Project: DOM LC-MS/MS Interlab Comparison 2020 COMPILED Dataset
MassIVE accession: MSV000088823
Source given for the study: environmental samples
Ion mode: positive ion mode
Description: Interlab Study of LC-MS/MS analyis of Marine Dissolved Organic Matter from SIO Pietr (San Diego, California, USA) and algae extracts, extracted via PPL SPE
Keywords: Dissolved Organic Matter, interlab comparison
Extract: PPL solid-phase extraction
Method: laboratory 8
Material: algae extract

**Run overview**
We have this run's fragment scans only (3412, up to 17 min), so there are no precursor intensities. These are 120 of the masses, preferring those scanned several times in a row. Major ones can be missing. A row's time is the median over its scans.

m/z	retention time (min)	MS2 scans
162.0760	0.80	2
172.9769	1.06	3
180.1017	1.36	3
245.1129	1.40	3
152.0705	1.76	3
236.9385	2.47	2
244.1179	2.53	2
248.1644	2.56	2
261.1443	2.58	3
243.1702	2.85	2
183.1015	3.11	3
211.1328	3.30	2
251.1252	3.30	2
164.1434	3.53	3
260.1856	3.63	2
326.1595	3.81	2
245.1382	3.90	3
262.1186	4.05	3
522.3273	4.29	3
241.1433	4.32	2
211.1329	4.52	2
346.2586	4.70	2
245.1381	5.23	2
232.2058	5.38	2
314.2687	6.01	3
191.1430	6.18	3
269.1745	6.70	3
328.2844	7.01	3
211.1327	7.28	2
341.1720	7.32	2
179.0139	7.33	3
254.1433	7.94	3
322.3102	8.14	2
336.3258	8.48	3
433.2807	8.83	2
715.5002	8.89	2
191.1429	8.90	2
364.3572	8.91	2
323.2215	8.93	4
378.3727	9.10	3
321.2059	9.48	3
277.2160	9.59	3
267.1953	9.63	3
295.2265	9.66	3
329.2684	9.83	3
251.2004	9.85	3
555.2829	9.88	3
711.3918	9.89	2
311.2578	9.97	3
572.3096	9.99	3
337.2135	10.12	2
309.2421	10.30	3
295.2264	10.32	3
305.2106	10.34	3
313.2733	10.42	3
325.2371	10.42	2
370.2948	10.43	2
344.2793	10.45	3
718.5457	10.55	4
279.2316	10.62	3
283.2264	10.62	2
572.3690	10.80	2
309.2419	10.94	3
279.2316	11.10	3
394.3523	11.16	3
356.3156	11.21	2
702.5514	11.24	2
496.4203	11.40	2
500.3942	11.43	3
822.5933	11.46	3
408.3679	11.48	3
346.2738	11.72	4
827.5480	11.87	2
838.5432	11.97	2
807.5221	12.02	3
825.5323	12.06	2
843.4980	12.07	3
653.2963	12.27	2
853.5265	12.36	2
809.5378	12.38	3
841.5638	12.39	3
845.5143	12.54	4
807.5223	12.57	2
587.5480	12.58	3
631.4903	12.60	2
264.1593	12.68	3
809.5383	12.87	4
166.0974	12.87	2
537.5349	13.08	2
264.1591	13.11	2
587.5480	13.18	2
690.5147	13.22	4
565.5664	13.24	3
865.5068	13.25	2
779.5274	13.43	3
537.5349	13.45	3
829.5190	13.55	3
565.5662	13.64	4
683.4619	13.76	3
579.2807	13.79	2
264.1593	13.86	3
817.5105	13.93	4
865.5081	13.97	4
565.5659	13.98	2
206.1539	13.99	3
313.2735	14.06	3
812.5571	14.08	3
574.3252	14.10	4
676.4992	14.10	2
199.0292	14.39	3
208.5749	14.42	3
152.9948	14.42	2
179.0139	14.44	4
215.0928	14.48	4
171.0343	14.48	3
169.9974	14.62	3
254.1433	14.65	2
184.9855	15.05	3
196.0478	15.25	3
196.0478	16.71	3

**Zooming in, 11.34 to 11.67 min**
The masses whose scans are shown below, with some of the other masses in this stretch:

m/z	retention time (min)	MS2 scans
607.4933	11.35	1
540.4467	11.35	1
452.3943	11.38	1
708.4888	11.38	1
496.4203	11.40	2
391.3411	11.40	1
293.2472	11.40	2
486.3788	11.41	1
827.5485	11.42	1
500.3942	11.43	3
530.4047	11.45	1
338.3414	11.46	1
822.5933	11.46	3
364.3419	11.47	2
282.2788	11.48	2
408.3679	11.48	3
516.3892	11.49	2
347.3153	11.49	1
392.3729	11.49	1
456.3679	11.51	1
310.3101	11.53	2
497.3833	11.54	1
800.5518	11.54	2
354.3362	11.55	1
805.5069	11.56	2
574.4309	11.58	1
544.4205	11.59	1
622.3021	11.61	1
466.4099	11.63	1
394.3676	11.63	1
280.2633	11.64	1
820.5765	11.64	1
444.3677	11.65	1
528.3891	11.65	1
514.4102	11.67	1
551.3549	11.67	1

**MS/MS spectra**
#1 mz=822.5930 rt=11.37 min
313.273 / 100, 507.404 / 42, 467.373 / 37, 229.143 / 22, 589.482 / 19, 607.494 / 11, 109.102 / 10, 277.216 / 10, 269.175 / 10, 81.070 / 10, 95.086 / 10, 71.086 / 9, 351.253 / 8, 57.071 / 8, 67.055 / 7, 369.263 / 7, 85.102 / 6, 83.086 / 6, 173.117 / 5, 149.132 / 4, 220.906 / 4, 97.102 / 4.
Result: C43H84NO13+; most likely C43H80O13 as [M+NH4]+. No structure assigned.
Annotated peaks:
57.071 = C4H9+
67.055 = C5H7+
71.086 = C5H11+
81.070 = C6H9+
83.086 = C6H11+
85.102 = C6H13+
95.086 = C7H11+
109.102 = C8H13+
149.132 = C11H17+
173.117 = C9H17O3+
229.143 = C12H21O4+
269.175 = C15H25O4+
277.216 = C18H29O2+
313.273 = C19H37O3+
351.253 = C21H35O4+
369.263 = C21H37O5+
467.373 = C28H51O5+

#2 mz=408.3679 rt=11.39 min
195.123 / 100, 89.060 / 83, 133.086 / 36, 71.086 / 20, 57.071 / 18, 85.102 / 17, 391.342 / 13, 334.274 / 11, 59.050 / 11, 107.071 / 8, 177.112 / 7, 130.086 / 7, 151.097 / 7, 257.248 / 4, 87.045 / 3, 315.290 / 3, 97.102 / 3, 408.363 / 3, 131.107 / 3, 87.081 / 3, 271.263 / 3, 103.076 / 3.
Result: Tentatively 2-[2-[2-(2-tetradecoxyethoxy)ethoxy]ethoxy]ethanol, CCCCCCCCCCCCCCOCCOCCOCCOCCO or a related isomer (C22H46O5, [M+NH4]+).
Annotated peaks:
57.071 = C4H9+
59.050 = C3H7O+
71.086 = C5H11+
85.102 = C6H13+
107.071 = C4H11O3+
151.097 = C6H15O4+
195.123 = C8H19O5+
391.342 = C22H47O5+

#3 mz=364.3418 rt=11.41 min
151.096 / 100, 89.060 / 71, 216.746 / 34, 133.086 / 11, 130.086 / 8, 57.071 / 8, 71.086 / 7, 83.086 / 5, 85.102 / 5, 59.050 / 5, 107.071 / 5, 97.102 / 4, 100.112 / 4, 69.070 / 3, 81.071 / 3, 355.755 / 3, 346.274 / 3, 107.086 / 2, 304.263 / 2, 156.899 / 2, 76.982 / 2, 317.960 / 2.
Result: Tentatively 2-[2-(2-tetradecoxyethoxy)ethoxy]ethanol, CCCCCCCCCCCCCCOCCOCCOCCO or a related isomer (C20H42O4, [M+NH4]+). Likely class: Organooxygen compounds.
Annotated peaks:
57.071 = C4H9+
59.050 = C3H7O+
71.086 = C5H11+
83.086 = C6H11+
85.102 = C6H13+
97.102 = C7H13+
107.071 = C4H11O3+
151.096 = C6H15O4+

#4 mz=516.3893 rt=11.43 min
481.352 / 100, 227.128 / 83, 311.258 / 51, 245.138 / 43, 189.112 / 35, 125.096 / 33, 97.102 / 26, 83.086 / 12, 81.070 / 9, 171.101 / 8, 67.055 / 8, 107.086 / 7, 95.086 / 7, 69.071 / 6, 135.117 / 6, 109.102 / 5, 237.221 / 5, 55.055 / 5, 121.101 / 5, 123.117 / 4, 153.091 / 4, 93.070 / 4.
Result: Tentative composition C28H54NO7+.
Annotated peaks:
55.055 = C4H7+
67.055 = C5H7+
69.071 = C5H9+
81.070 = C6H9+
83.086 = C6H11+
93.070 = C7H9+
95.086 = C7H11+
97.102 = C7H13+
107.086 = C8H11+
109.102 = C8H13+
121.101 = C9H13+
123.117 = C9H15+
125.096 = C8H13O+
135.117 = C10H15+
153.091 = C9H13O2+
171.101 = C9H15O3+
189.112 = C9H17O4+
227.128 = C12H19O4+
237.221 = C16H29O+
245.138 = C12H21O5+
311.258 = C19H35O3+
481.352 = C28H49O6+

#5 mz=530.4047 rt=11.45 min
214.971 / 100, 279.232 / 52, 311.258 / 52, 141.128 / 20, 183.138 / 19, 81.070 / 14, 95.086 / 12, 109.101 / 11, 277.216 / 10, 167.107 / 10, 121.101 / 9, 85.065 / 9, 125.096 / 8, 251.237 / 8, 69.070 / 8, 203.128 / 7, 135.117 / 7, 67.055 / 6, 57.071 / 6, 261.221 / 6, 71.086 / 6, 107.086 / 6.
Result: C29H56NO7+; most likely C29H52O7 as [M+NH4]+. No structure assigned.
Annotated peaks:
57.071 = C4H9+
67.055 = C5H7+
69.070 = C5H9+
71.086 = C5H11+
81.070 = C6H9+
85.065 = C5H9O+
95.086 = C7H11+
107.086 = C8H11+
109.101 = C8H13+
121.101 = C9H13+
125.096 = C8H13O+
135.117 = C10H15+
141.128 = C9H17O+
167.107 = C10H15O2+
183.138 = C11H19O2+
203.128 = C10H19O4+
251.237 = C17H31O+
261.221 = C18H29O+
277.216 = C18H29O2+
279.232 = C18H31O2+
311.258 = C19H35O3+

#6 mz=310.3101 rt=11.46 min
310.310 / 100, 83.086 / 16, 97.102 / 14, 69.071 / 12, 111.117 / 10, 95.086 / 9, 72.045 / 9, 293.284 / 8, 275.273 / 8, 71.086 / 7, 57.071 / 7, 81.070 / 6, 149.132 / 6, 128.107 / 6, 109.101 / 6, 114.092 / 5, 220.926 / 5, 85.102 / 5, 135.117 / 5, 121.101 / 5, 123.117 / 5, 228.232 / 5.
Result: A weak lead: FA 20:1 amide, C20H39NO, [M+H]+.
Annotated peaks:
57.071 = C4H9+
69.071 = C5H9+
71.086 = C5H11+
72.045 = C3H6NO+
81.070 = C6H9+
83.086 = C6H11+
85.102 = C6H13+
95.086 = C7H11+
97.102 = C7H13+
109.101 = C8H13+
111.117 = C8H15+
114.092 = C6H12NO+
121.101 = C9H13+
123.117 = C9H15+
128.107 = C7H14NO+
135.117 = C10H15+
149.132 = C11H17+
228.232 = C14H30NO+
275.273 = C20H35+
293.284 = C20H37O+
310.310 = C20H40NO+ (precursor)

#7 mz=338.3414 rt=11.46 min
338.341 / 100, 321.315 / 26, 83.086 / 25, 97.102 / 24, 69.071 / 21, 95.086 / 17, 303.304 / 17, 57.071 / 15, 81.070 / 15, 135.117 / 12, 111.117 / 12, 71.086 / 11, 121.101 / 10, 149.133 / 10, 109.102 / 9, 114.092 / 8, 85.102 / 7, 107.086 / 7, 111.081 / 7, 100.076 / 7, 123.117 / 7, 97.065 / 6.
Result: C22H44NO+; most likely C22H43NO as [M+H]+. No structure assigned. Likely class: Fatty Acyls.
Annotated peaks:
57.071 = C4H9+
69.071 = C5H9+
71.086 = C5H11+
81.070 = C6H9+
83.086 = C6H11+
85.102 = C6H13+
95.086 = C7H11+
97.065 = C6H9O+
97.102 = C7H13+
100.076 = C5H10NO+
107.086 = C8H11+
109.102 = C8H13+
111.081 = C7H11O+
111.117 = C8H15+
114.092 = C6H12NO+
121.101 = C9H13+
123.117 = C9H15+
135.117 = C10H15+
149.133 = C11H17+
303.304 = C22H39+
321.315 = C22H41O+
338.341 = C22H44NO+ (precursor)

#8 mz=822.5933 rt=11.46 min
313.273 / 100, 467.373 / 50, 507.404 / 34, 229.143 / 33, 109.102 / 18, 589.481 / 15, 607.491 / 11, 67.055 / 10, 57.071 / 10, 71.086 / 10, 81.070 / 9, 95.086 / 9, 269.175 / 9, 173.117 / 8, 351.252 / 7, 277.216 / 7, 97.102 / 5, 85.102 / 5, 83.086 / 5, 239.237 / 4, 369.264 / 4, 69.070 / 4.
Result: C43H84NO13+; most likely C43H80O13 as [M+NH4]+. No structure assigned.
Annotated peaks:
57.071 = C4H9+
67.055 = C5H7+
71.086 = C5H11+
81.070 = C6H9+
83.086 = C6H11+
85.102 = C6H13+
95.086 = C7H11+
97.102 = C7H13+
109.102 = C8H13+
173.117 = C9H17O3+
229.143 = C12H21O4+
239.237 = C16H31O+
269.175 = C15H25O4+
277.216 = C18H29O2+
313.273 = C19H37O3+
369.264 = C21H37O5+
467.373 = C28H51O5+

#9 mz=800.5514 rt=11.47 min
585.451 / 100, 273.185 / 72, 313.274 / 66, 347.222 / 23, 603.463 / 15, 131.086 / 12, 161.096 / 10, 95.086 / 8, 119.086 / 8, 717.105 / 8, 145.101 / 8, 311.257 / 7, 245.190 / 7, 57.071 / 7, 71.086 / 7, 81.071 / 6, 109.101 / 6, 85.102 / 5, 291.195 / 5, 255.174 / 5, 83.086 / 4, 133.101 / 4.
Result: Tentative composition C43H78NO12+. This ion alone may not settle the call.
Annotated peaks:
57.071 = C4H9+
71.086 = C5H11+
81.071 = C6H9+
83.086 = C6H11+
85.102 = C6H13+
95.086 = C7H11+
109.101 = C8H13+
119.086 = C9H11+
131.086 = C10H11+
145.101 = C11H13+
161.096 = C11H13O+
245.190 = C17H25O+
255.174 = C18H23O+
273.185 = C18H25O2+
313.274 = C19H37O3+
347.222 = C21H31O4+
603.463 = C37H63O6+

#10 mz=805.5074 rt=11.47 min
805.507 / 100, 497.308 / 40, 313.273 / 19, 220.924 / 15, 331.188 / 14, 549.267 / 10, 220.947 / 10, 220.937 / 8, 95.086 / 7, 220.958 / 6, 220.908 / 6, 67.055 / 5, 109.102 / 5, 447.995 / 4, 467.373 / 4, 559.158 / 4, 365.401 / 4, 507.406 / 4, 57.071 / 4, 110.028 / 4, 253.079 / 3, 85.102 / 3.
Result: C43H74NaO12+; most likely C43H74O12 as [M+Na]+. No structure assigned. A better scan would help confirm this.
Annotated peaks:
57.071 = C4H9+
67.055 = C5H7+
85.102 = C6H13+
95.086 = C7H11+
109.102 = C8H13+
331.188 = C18H28NaO4+
497.308 = C25H46NaO8+
507.406 = C31H55O5+
549.267 = C27H42NaO10+
805.507 = C43H74NaO12+ (precursor)

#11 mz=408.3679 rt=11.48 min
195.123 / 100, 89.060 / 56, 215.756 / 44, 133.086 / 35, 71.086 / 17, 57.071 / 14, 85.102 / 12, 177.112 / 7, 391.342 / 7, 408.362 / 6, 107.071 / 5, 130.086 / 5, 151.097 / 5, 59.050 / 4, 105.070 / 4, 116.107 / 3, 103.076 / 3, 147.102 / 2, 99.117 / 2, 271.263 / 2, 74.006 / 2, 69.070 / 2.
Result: C22H50NO5+; most likely C22H46O5 as [M+NH4]+. No structure assigned.
Annotated peaks:
57.071 = C4H9+
59.050 = C3H7O+
71.086 = C5H11+
85.102 = C6H13+
107.071 = C4H11O3+
151.097 = C6H15O4+
195.123 = C8H19O5+
391.342 = C22H47O5+
Structure candidates for C22H46O5 [M+NH4]+, most likely first:
0.12 2-[2-[2-(2-tetradecoxyethoxy)ethoxy]ethoxy]ethanol, CCCCCCCCCCCCCCOCCOCCOCCOCCO
0.03 CCCCCCCCCCCCC(C)OCCOCCOCCOCCO (in silico)
0.85 something else

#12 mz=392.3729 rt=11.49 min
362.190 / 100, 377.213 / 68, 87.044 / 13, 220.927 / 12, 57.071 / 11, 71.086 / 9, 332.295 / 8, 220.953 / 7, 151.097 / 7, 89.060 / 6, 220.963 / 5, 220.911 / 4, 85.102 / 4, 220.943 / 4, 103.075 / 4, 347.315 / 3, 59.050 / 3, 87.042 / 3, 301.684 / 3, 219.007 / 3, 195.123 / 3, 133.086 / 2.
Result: Tentative composition C22H50NO4+. The call may need more than this one scan.

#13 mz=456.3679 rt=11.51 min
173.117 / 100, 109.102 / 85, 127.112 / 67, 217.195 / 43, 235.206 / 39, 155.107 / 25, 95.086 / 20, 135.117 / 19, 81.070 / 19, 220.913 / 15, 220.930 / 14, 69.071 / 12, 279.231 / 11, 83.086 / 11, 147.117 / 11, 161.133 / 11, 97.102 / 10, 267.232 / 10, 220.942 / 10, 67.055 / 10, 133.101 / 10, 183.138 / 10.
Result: C26H50NO5+; most likely C26H46O5 as [M+NH4]+. No structure assigned.
Annotated peaks:
67.055 = C5H7+
69.071 = C5H9+
81.070 = C6H9+
83.086 = C6H11+
95.086 = C7H11+
97.102 = C7H13+
109.102 = C8H13+
127.112 = C8H15O+
133.101 = C10H13+
135.117 = C10H15+
147.117 = C11H15+
155.107 = C9H15O2+
161.133 = C12H17+
173.117 = C9H17O3+
183.138 = C11H19O2+
217.195 = C16H25+
235.206 = C16H27O+
267.232 = C17H31O2+
279.231 = C18H31O2+

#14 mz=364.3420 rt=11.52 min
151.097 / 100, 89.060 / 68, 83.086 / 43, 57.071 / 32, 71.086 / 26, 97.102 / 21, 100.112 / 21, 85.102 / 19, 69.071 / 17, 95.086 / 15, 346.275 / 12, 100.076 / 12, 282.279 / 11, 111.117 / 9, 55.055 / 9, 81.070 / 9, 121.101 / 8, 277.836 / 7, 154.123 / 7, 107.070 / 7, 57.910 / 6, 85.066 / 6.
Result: Tentative composition C20H46NO4+.
Annotated peaks:
55.055 = C4H7+
57.071 = C4H9+
69.071 = C5H9+
71.086 = C5H11+
81.070 = C6H9+
83.086 = C6H11+
85.066 = C5H9O+
85.102 = C6H13+
95.086 = C7H11+
97.102 = C7H13+
107.070 = C4H11O3+
111.117 = C8H15+
121.101 = C9H13+
151.097 = C6H15O4+
154.123 = C9H16NO+

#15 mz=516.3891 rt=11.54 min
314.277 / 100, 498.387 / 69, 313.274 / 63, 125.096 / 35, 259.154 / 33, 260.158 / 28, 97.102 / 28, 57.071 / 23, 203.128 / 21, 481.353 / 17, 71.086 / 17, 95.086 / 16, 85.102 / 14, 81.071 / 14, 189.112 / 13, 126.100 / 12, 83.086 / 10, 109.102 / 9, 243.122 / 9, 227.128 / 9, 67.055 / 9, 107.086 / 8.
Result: The ion is C28H54NO7+. Likely class: Glycerolipids. A better scan would help confirm this.
Annotated peaks:
57.071 = C4H9+
67.055 = C5H7+
71.086 = C5H11+
81.071 = C6H9+
83.086 = C6H11+
85.102 = C6H13+
95.086 = C7H11+
97.102 = C7H13+
107.086 = C8H11+
109.102 = C8H13+
125.096 = C8H13O+
189.112 = C9H17O4+
203.128 = C10H19O4+
227.128 = C12H19O4+
243.122 = C12H19O5+
259.154 = C13H23O5+
313.274 = C19H37O3+
481.353 = C28H49O6+

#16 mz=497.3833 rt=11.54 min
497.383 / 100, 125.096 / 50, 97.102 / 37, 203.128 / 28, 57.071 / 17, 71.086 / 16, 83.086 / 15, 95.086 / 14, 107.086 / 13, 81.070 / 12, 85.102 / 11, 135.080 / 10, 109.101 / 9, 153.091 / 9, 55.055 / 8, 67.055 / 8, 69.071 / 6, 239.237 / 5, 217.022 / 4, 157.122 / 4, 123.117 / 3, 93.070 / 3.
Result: Tentative composition C29H53O6+.
Annotated peaks:
55.055 = C4H7+
57.071 = C4H9+
67.055 = C5H7+
69.071 = C5H9+
71.086 = C5H11+
81.070 = C6H9+
83.086 = C6H11+
85.102 = C6H13+
93.070 = C7H9+
95.086 = C7H11+
97.102 = C7H13+
107.086 = C8H11+
109.101 = C8H13+
123.117 = C9H15+
125.096 = C8H13O+
135.080 = C9H11O+
153.091 = C9H13O2+
157.122 = C9H17O2+
203.128 = C10H19O4+
239.237 = C16H31O+
497.383 = C29H53O6+ (precursor)

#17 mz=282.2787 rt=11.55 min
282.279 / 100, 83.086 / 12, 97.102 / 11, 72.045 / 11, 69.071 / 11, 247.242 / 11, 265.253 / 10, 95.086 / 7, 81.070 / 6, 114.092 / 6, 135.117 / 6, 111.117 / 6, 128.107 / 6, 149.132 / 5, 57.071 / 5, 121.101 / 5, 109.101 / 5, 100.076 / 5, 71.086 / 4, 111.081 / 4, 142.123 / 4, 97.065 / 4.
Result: C18H36NO+; most likely C18H35NO as [M+H]+. No structure assigned. Likely class: Fatty Acyls.
Annotated peaks:
57.071 = C4H9+
69.071 = C5H9+
71.086 = C5H11+
72.045 = C3H6NO+
81.070 = C6H9+
83.086 = C6H11+
95.086 = C7H11+
97.065 = C6H9O+
97.102 = C7H13+
100.076 = C5H10NO+
109.101 = C8H13+
111.081 = C7H11O+
111.117 = C8H15+
114.092 = C6H12NO+
121.101 = C9H13+
128.107 = C7H14NO+
135.117 = C10H15+
142.123 = C8H16NO+
149.132 = C11H17+
247.242 = C18H31+
265.253 = C18H33O+
282.279 = C18H36NO+ (precursor)

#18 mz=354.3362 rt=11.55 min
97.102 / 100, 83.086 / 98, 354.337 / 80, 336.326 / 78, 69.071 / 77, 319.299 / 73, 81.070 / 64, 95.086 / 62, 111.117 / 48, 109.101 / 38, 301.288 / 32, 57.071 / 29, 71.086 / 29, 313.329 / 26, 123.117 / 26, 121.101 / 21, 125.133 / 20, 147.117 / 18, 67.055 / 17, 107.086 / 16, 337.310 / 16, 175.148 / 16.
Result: The ion is C22H44NO2+.
Annotated peaks:
57.071 = C4H9+
67.055 = C5H7+
69.071 = C5H9+
71.086 = C5H11+
81.070 = C6H9+
83.086 = C6H11+
95.086 = C7H11+
97.102 = C7H13+
107.086 = C8H11+
109.101 = C8H13+
111.117 = C8H15+
121.101 = C9H13+
123.117 = C9H15+
125.133 = C9H17+
147.117 = C11H15+
175.148 = C13H19+
319.299 = C22H39O+
336.326 = C22H42NO+
337.310 = C22H41O2+
354.337 = C22H44NO2+ (precursor)

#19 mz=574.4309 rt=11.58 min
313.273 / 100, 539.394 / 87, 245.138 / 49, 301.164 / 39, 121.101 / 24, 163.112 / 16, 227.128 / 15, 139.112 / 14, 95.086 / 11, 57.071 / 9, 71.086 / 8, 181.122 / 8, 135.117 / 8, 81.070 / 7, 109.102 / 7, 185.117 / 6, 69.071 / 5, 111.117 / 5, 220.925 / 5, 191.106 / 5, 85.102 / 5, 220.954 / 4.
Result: Tentative composition C31H60NO8+.
Annotated peaks:
57.071 = C4H9+
69.071 = C5H9+
71.086 = C5H11+
81.070 = C6H9+
85.102 = C6H13+
95.086 = C7H11+
109.102 = C8H13+
111.117 = C8H15+
121.101 = C9H13+
135.117 = C10H15+
139.112 = C9H15O+
163.112 = C11H15O+
181.122 = C11H17O2+
185.117 = C10H17O3+
191.106 = C12H15O2+
227.128 = C12H19O4+
245.138 = C12H21O5+
301.164 = C15H25O6+
313.273 = C19H37O3+
539.394 = C31H55O7+

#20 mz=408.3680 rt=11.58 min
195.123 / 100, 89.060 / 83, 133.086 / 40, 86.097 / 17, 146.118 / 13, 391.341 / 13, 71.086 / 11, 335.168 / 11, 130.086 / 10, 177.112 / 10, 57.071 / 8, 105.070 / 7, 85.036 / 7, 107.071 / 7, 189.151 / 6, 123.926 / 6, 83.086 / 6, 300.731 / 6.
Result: C22H50NO5+; most likely C22H46O5 as [M+NH4]+. No structure assigned. Likely class: Organooxygen compounds.
Annotated peaks:
57.071 = C4H9+
71.086 = C5H11+
83.086 = C6H11+
105.070 = C8H9+
107.071 = C4H11O3+
195.123 = C8H19O5+
Structure candidates for C22H46O5 [M+NH4]+, most likely first:
0.30 2-[2-[2-(2-tetradecoxyethoxy)ethoxy]ethoxy]ethanol, CCCCCCCCCCCCCCOCCOCCOCCOCCO
0.03 CCCCCCCCCCCCC(C)OCCOCCOCCOCCO (in silico)
0.67 something else

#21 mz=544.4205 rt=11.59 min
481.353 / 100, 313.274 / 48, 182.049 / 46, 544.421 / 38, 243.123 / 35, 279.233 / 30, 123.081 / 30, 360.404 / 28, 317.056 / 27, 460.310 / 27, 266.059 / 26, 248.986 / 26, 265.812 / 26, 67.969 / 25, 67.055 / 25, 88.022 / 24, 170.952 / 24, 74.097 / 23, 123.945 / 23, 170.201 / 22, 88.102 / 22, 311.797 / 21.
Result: The ion is C30H58NO7+. A better scan would help confirm this.

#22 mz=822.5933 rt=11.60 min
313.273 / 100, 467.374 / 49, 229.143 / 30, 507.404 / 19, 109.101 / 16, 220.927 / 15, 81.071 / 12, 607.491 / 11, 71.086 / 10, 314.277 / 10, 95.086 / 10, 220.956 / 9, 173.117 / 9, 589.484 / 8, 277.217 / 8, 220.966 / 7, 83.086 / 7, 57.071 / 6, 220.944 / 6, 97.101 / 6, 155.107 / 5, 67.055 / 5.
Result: C43H84NO13+; most likely C43H80O13 as [M+NH4]+. No structure assigned.
Annotated peaks:
57.071 = C4H9+
67.055 = C5H7+
71.086 = C5H11+
81.071 = C6H9+
83.086 = C6H11+
95.086 = C7H11+
97.101 = C7H13+
109.101 = C8H13+
155.107 = C9H15O2+
173.117 = C9H17O3+
229.143 = C12H21O4+
277.217 = C18H29O2+
313.273 = C19H37O3+
467.374 = C28H51O5+

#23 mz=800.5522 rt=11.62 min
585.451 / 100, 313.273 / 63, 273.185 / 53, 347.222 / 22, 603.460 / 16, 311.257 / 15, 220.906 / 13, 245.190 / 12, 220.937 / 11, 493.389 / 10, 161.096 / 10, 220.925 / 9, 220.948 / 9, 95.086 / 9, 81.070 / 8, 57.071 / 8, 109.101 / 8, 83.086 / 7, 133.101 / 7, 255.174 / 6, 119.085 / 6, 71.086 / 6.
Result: Comes out with scan 10, and the two masses fit one molecule, C43H74O12, as [M+Na]+ there and [M+NH4]+ here. That would make the ion C43H78NO12+.
Annotated peaks:
57.071 = C4H9+
71.086 = C5H11+
81.070 = C6H9+
83.086 = C6H11+
95.086 = C7H11+
109.101 = C8H13+
119.085 = C9H11+
133.101 = C10H13+
161.096 = C11H13O+
245.190 = C17H25O+
255.174 = C18H23O+
273.185 = C18H25O2+
313.273 = C19H37O3+
347.222 = C21H31O4+
493.389 = C30H53O5+

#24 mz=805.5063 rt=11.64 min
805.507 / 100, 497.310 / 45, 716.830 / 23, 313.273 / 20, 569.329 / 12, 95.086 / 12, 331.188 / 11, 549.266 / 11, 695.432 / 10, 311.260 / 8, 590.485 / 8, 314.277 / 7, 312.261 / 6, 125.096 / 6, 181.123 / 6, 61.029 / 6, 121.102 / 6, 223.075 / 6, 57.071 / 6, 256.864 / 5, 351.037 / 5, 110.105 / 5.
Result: C43H74NaO12+; most likely C43H74O12 as [M+Na]+. No structure assigned. A better scan would help confirm this.
Annotated peaks:
57.071 = C4H9+
61.029 = C2H5O2+
95.086 = C7H11+
121.102 = C9H13+
125.096 = C8H13O+
181.123 = C11H17O2+
223.075 = C15H11O2+
311.260 = C19H35O3+
331.188 = C18H28NaO4+
497.310 = C25H46NaO8+
549.266 = C27H42NaO10+
569.329 = C28H50NaO10+
805.507 = C43H74NaO12+ (precursor)

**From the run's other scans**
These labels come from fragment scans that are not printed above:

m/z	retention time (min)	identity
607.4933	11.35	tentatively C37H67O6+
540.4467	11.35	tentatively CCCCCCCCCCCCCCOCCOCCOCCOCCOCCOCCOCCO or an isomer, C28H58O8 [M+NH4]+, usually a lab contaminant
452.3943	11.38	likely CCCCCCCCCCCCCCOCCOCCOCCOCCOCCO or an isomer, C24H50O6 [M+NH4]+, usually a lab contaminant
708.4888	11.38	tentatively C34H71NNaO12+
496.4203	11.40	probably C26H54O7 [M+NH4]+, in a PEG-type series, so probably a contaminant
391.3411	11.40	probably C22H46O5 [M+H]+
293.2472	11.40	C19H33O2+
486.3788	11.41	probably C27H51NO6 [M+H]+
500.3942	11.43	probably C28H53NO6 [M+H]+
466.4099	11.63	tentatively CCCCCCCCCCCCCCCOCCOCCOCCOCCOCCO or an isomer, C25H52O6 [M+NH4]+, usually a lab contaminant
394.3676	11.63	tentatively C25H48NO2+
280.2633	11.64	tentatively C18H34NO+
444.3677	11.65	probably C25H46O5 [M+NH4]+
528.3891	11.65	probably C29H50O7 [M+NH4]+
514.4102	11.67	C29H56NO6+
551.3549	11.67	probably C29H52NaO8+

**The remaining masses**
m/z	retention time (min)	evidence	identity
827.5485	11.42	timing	probably [M+Na]+ of the molecule that gives 822.5933 (C43H80O13)
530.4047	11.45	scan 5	probably C29H52O7 [M+NH4]+
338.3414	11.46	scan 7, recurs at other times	probably C22H43NO [M+H]+ (perhaps background, or a peak's tail)
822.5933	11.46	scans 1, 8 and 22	probably C43H80O13 [M+NH4]+
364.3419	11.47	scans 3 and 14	tentatively 2-[2-(2-tetradecoxyethoxy)ethoxy]ethanol or an isomer, C20H42O4 [M+NH4]+, usually a lab contaminant
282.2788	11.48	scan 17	probably C18H35NO [M+H]+
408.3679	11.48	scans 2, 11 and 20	tentatively 2-[2-[2-(2-tetradecoxyethoxy)ethoxy]ethoxy]ethanol or an isomer, C22H46O5 [M+NH4]+, usually a lab contaminant
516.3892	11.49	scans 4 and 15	tentatively C28H54NO7+
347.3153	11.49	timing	probably [M+H]+ of the molecule that gives 364.3419 (tentatively 2-[2-(2-tetradecoxyethoxy)ethoxy]ethanol or an isomer), usually a lab contaminant
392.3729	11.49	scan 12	tentatively C22H50NO4+
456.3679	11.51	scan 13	probably C26H46O5 [M+NH4]+
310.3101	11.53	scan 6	tentatively FA 20:1 amide, C20H39NO [M+H]+
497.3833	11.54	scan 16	tentatively C29H53O6+
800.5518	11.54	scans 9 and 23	probably C43H74O12 [M+NH4]+
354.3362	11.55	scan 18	C22H44NO2+
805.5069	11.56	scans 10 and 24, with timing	probably [M+Na]+ of the molecule that gives 800.5518 (C43H74O12)
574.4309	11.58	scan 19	tentatively C31H60NO8+
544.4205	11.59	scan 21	probably C30H58NO7+
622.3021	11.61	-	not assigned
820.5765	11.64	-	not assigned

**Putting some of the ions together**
- At 11.46 min, 2 masses probably come from one molecule, C43H80O13: 822.5933 [M+NH4]+ and 827.5485 [M+Na]+.
- At 11.47 min, 2 masses probably come from one molecule, tentatively 2-[2-(2-tetradecoxyethoxy)ethoxy]ethanol or an isomer (C20H42O4), usually a lab contaminant: 364.3419 [M+NH4]+ and 347.3153 [M+H]+.
- At 11.54 min, 2 masses probably come from one molecule, C43H74O12: 800.5518 [M+NH4]+ and 805.5069 [M+Na]+.